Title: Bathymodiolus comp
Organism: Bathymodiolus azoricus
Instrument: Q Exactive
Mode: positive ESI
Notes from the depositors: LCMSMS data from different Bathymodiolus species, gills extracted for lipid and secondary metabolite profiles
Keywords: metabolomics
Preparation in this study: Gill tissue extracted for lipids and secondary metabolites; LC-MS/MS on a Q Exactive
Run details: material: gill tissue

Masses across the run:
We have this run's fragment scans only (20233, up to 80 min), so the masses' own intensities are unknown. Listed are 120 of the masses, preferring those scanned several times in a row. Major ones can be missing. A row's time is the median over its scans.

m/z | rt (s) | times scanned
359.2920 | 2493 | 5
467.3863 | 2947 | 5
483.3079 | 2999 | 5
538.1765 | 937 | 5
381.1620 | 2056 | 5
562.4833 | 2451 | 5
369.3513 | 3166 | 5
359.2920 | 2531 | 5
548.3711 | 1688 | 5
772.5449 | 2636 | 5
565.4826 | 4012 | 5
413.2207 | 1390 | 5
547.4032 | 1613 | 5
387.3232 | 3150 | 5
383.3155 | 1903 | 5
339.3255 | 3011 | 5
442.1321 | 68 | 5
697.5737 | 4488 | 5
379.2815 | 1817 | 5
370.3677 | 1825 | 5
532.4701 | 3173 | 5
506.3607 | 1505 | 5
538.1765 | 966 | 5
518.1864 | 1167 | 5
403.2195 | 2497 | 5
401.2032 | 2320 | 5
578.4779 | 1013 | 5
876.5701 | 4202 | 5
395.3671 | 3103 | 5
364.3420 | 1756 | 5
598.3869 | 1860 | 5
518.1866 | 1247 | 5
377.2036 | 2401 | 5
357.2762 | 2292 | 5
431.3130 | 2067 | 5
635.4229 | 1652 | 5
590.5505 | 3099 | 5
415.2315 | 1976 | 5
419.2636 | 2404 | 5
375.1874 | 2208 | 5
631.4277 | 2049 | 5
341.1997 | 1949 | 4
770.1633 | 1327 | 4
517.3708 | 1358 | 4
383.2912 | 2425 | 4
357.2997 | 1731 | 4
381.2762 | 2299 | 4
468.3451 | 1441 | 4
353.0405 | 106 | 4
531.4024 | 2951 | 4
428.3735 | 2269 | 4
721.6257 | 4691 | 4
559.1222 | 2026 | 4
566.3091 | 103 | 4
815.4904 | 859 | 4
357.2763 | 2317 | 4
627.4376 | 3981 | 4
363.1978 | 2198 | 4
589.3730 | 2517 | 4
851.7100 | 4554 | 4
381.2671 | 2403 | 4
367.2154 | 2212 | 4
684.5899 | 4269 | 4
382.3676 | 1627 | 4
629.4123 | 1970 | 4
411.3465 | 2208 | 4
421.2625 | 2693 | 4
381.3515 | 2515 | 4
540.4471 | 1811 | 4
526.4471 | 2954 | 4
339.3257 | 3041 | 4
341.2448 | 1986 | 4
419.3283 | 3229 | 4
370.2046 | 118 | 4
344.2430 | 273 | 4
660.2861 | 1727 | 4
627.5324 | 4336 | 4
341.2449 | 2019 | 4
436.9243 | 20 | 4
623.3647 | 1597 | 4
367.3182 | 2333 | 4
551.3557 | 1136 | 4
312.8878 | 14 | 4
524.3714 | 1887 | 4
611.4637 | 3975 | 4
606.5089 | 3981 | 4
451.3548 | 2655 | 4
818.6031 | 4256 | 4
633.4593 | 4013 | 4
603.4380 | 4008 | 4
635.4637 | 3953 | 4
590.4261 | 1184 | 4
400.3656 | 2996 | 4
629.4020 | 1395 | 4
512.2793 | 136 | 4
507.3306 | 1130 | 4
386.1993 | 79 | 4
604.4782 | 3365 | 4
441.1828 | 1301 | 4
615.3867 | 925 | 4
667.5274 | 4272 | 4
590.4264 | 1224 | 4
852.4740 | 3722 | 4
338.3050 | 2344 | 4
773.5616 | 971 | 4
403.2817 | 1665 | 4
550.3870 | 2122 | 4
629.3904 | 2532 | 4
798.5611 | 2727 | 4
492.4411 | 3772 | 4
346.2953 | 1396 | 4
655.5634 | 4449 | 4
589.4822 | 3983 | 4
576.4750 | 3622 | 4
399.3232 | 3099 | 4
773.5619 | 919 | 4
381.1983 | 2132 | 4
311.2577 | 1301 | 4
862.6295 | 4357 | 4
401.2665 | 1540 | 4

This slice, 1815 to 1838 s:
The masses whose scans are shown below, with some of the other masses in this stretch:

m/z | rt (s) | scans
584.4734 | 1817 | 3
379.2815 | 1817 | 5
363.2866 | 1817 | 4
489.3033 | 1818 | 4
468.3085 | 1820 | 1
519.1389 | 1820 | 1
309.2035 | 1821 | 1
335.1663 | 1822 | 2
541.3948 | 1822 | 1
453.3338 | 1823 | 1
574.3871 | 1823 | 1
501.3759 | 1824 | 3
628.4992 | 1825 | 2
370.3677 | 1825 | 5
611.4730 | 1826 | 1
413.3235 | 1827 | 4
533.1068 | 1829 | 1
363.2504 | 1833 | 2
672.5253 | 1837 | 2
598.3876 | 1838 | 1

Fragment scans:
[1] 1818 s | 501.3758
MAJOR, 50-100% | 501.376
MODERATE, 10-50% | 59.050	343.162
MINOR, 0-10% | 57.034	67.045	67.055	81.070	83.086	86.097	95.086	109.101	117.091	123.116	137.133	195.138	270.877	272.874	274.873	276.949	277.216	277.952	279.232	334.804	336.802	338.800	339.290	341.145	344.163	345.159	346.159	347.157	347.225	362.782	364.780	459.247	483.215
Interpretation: Ion formula probably C26H54NaO7+. Another ion of the same compound would help confirm this.

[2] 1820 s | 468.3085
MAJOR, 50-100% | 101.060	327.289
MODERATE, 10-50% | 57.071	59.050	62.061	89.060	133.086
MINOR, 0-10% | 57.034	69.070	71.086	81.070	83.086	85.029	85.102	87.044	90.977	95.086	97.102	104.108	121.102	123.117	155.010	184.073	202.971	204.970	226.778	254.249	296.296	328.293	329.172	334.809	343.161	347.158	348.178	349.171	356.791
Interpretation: The ion is C22H47NO7P+. (p = 0.99).
Assigned peaks: 57.071 C4H9+; 59.050 C3H7O+; 62.061 C2H8NO+; 71.086 C5H11+; 81.070 C6H9+; 83.086 C6H11+; 85.029 C4H5O2+; 85.102 C6H13+; 89.060 C4H9O2+; 95.086 C7H11+; 97.102 C7H13+; 101.060 C5H9O2+; 133.086 C6H13O3+; 155.010 C3H8O5P+; 184.073 C5H15NO4P+; 296.296 C19H38NO+

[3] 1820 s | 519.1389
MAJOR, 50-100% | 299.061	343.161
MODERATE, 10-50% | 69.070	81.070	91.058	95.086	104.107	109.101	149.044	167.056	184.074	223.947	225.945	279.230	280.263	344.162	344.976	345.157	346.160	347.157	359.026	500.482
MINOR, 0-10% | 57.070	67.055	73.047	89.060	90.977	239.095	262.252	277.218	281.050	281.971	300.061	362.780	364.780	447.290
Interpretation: Reads as metal adduct ion. (p = 0.80)

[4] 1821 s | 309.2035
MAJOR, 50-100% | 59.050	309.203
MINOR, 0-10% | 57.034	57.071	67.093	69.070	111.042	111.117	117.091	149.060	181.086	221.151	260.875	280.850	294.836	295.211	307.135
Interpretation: [M+Na]+ of C16H30O4; best candidate, uncertain: 2,2,4-Trimethyl-1,3-pentadienol diisobutyrate, CC(C)C(=O)OCC(C)(C)C(OC(=O)C(C)C)C(C)C. (p = 0.52).
Structure candidates for C16H30O4 [M+Na]+, most likely first: 2,2,4-Trimethyl-1,3-pentadienol diisobutyrate, CC(C)C(=O)OCC(C)(C)C(OC(=O)C(C)C)C(C)C (0.52); something else (0.48)
Assigned peaks: 57.034 C3H5O+; 59.050 C3H7O+; 111.042 C4H8NaO2+; 111.117 C8H15+; 117.091 C6H13O2+; 309.203 precursor

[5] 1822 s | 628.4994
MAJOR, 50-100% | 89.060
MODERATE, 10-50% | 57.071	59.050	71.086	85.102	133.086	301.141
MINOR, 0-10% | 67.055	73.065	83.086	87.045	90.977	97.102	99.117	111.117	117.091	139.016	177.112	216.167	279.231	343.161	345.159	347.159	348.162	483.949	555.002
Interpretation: Level 3: related to the [M+NH4]+ ion of Polidocanol, CCCCCCCCCCCCOCCOCCOCCOCCOCCOCCOCCOCCOCCO, with +C2H4 (+28.0313 Da). Ion C32H70NO10+, neutral C32H66O10. The scaffold is a hypothesis.
Assigned peaks: 57.071 C4H9+; 71.086 C5H11+; 73.065 C4H9O+; 83.086 C6H11+; 85.102 C6H13+; 87.045 C4H7O2+; 89.060 C4H9O2+; 97.102 C7H13+; 99.117 C7H15+; 111.117 C8H15+; 117.091 C6H13O2+; 133.086 C6H13O3+; 177.112 C8H17O4+

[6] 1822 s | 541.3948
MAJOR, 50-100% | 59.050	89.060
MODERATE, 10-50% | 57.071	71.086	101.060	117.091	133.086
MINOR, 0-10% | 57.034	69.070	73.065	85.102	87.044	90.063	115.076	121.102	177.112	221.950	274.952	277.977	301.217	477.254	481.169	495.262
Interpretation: [M+H]+ of C27H56O10; probably PPG (9), CC(O)COC(C)COC(C)COC(C)COC(C)COC(C)COC(C)COC(C)COC(C)CO or a near isomer. (p = 0.76). Likely class: Organooxygen compounds.
Structure candidates for C27H56O10 [M+H]+, most likely first: PPG (9), CC(O)COC(C)COC(C)COC(C)COC(C)COC(C)COC(C)COC(C)COC(C)CO (0.49); something else (0.51)
Assigned peaks: 57.034 C3H5O+; 57.071 C4H9+; 59.050 C3H7O+; 71.086 C5H11+; 85.102 C6H13+; 89.060 C4H9O2+; 101.060 C5H9O2+; 117.091 C6H13O2+; 133.086 C6H13O3+

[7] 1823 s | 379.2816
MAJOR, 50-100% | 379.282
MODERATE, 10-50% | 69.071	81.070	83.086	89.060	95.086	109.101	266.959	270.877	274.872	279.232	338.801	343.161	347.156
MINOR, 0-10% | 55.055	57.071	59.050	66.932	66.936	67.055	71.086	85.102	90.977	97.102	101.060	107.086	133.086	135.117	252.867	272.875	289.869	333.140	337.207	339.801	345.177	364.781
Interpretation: C21H40NaO4+; most likely C21H40O4 as [M+Na]+. No structure assigned.

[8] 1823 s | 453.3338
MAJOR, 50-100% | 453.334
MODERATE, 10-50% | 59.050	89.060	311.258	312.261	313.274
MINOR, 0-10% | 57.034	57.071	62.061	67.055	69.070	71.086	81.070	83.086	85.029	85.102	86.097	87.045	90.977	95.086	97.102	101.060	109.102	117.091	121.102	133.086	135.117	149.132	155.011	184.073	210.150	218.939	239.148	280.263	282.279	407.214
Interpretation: Low-mass fragments fit 135.117 C10H15+, 133.086 C6H13O3+, 121.102 C9H13+, 117.091 C6H13O2+, 109.102 C8H13+, 101.060 C5H9O2+, 97.102 C7H13+, 95.086 C7H11+, 89.060 C4H9O2+, 87.045 C4H7O2+, 85.102 C6H13+, 85.029 C4H5O2+, 83.086 C6H11+, 81.070 C6H9+, 71.086 C5H11+, 69.070 C5H9+, 67.055 C5H7+, 62.061 C2H8NO+, 59.050 C3H7O+, 57.071 C4H9+, 57.034 C3H5O+. Possible markers: 133.086 (polyethylene glycol unit), 89.060 (polyethylene glycol unit). Formula: undetermined. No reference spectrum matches.

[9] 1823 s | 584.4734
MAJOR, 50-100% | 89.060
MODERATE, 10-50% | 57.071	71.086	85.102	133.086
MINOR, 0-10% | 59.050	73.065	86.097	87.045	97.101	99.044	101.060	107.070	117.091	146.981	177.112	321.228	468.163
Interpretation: [M+NH4]+ of C30H62O9; a weak lead is CCCCCCCCCCCCCCOCCOCCOCCOCCOCCOCCOCCOCCO or something close to it. (p = 0.59). Likely class: Organooxygen compounds.
Assigned peaks: 57.071 C4H9+; 71.086 C5H11+; 73.065 C4H9O+; 85.102 C6H13+; 89.060 C4H9O2+; 101.060 C5H9O2+; 133.086 C6H13O3+; 177.112 C8H17O4+; 321.228 C16H33O6+

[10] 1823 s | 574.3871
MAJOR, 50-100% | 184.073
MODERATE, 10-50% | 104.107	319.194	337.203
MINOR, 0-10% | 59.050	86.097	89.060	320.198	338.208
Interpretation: [M+H]+ of LPC 22:3, C30H56NO7P (rule-based lipid annotation).
Assigned peaks: 59.050 C3H7O+; 86.097 C5H12N+; 104.107 C5H14NO+; 184.073 C5H15NO4P+

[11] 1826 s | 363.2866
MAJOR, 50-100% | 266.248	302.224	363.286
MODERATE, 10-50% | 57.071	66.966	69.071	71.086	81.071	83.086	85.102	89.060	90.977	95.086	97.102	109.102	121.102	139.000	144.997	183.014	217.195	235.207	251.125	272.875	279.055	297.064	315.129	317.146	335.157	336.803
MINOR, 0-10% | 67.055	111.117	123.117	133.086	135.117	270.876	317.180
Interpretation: Low-mass fragments fit 135.117 C10H15+, 133.086 C6H13O3+, 123.117 C9H15+, 121.102 C9H13+, 111.117 C8H15+, 109.102 C8H13+, 97.102 C7H13+, 95.086 C7H11+, 89.060 C4H9O2+, 85.102 C6H13+, 83.086 C6H11+, 67.055 C5H7+, 57.071 C4H9+. Possible markers: 89.060 (polyethylene glycol unit). Formula: undetermined. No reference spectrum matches.

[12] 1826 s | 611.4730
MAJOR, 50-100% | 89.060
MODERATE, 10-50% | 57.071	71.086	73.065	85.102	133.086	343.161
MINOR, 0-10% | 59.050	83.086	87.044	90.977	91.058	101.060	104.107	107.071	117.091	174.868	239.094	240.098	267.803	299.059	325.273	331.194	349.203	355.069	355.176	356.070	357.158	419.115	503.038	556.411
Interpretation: Comes out with scan 5, and together they fit one molecule, C32H66O10, as [M+NH4]+ there and [M+H]+ here. [M+H]+ of C32H66O10; a weak lead is CCCCCCCCCCCCCCOCCOCCOCCOCCOCCOCCOCCOCCOCCO or something close to it. (p = 0.53).
Assigned peaks: 57.071 C4H9+; 59.050 C3H7O+; 71.086 C5H11+; 73.065 C4H9O+; 83.086 C6H11+; 85.102 C6H13+; 87.044 C4H7O2+; 89.060 C4H9O2+; 101.060 C5H9O2+; 107.071 C4H11O3+; 133.086 C6H13O3+; 343.161 C13H27O10+

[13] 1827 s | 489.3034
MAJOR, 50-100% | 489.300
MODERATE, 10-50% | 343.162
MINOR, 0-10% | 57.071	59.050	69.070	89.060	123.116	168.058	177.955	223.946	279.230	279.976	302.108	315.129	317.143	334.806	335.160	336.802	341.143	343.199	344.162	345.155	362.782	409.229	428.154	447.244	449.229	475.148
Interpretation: Low-mass fragments fit 89.060 C4H9O2+, 69.070 C5H9+, 59.050 C3H7O+, 57.071 C4H9+. Formula: undetermined. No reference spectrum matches.

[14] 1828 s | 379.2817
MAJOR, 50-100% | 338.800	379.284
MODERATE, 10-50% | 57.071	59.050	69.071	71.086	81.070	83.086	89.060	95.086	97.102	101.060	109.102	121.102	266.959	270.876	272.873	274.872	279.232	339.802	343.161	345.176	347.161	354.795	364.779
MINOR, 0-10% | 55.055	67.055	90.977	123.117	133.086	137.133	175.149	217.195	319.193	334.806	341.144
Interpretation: C21H40NaO4+; most likely C21H40O4 as [M+Na]+. No structure assigned.

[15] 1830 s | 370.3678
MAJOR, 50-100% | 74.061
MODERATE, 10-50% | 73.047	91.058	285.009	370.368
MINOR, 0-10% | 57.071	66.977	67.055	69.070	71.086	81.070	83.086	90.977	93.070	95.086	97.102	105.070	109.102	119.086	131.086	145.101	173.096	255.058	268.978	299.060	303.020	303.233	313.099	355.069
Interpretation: C23H48NO2+; most likely C23H47NO2 as [M+H]+. No structure assigned. (p = 0.79).
Structure candidates for C23H47NO2 [M+H]+, most likely first: 1-hydroxy-2,2,6,6-tetramethyl-4-tetradecoxypiperidine, CCCCCCCCCCCCCCOC1CC(C)(C)N(O)C(C)(C)C1 (0.12); something else (0.88)
Assigned peaks: 57.071 C4H9+; 67.055 C5H7+; 69.070 C5H9+; 74.061 C3H8NO+; 81.070 C6H9+; 83.086 C6H11+; 95.086 C7H11+; 370.368 precursor

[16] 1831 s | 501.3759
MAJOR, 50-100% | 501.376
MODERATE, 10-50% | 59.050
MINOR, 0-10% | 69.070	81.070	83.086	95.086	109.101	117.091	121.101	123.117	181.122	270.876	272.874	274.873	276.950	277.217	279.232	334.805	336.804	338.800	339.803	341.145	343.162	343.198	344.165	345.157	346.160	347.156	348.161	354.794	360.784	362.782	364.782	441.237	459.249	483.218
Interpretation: Ion formula probably C26H54NaO7+. Another ion of the same compound would help confirm this.

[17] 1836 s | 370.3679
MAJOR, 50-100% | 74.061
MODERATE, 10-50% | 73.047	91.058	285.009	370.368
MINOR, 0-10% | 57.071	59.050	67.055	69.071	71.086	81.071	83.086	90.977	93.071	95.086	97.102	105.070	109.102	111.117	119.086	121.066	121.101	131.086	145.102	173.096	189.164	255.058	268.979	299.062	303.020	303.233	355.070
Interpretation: C23H48NO2+; most likely C23H47NO2 as [M+H]+. No structure assigned. (p = 0.79).
Structure candidates for C23H47NO2 [M+H]+, most likely first: 1-hydroxy-2,2,6,6-tetramethyl-4-tetradecoxypiperidine, CCCCCCCCCCCCCCOC1CC(C)(C)N(O)C(C)(C)C1 (0.12); something else (0.88)
Assigned peaks: 57.071 C4H9+; 67.055 C5H7+; 69.071 C5H9+; 74.061 C3H8NO+; 81.071 C6H9+; 83.086 C6H11+; 95.086 C7H11+; 370.368 precursor

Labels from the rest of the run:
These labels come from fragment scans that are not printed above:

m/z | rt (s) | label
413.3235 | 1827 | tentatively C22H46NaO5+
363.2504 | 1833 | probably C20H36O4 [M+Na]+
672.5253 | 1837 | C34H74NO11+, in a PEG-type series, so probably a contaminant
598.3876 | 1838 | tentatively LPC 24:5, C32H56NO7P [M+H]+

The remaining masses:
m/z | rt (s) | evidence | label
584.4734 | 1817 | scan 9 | tentatively CCCCCCCCCCCCCCOCCOCCOCCOCCOCCOCCOCCOCCO or an isomer, C30H62O9 [M+NH4]+, usually a lab contaminant
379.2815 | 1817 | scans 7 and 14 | probably C21H40O4 [M+Na]+
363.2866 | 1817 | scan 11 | no label
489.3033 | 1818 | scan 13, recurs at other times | no label (perhaps background, or a peak's tail)
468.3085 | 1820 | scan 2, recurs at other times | C22H47NO7P+ (perhaps background, or a peak's tail)
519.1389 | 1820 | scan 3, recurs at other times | probably a metal adduct ion (perhaps background, or a peak's tail)
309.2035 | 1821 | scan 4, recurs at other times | tentatively 2,2,4-Trimethyl-1,3-pentadienol diisobutyrate, C16H30O4 [M+Na]+, usually a lab contaminant (perhaps background, or a peak's tail)
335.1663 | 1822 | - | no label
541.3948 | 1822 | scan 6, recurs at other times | likely PPG (9) or an isomer, C27H56O10 [M+H]+, usually a lab contaminant (perhaps background, or a peak's tail)
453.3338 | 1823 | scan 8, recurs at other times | no label (perhaps background, or a peak's tail)
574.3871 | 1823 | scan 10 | LPC 22:3, C30H56NO7P [M+H]+
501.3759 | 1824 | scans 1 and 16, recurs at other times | tentatively C26H54NaO7+ (perhaps background, or a peak's tail)
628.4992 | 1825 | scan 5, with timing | probably [M+NH4]+ of the molecule that gives 611.4730 (tentatively CCCCCCCCCCCCCCOCCOCCOCCOCCOCCOCCOCCOCCOCCO or an isomer), usually a lab contaminant
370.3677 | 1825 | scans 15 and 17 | probably C23H47NO2 [M+H]+
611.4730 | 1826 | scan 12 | tentatively CCCCCCCCCCCCCCOCCOCCOCCOCCOCCOCCOCCOCCOCCO or an isomer, C32H66O10 [M+H]+, usually a lab contaminant
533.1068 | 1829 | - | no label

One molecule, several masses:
- At 1826 s, 2 masses probably come from one molecule, tentatively CCCCCCCCCCCCCCOCCOCCOCCOCCOCCOCCOCCOCCOCCO or an isomer (C32H66O10), usually a lab contaminant: 611.4730 [M+H]+ and 628.4992 [M+NH4]+.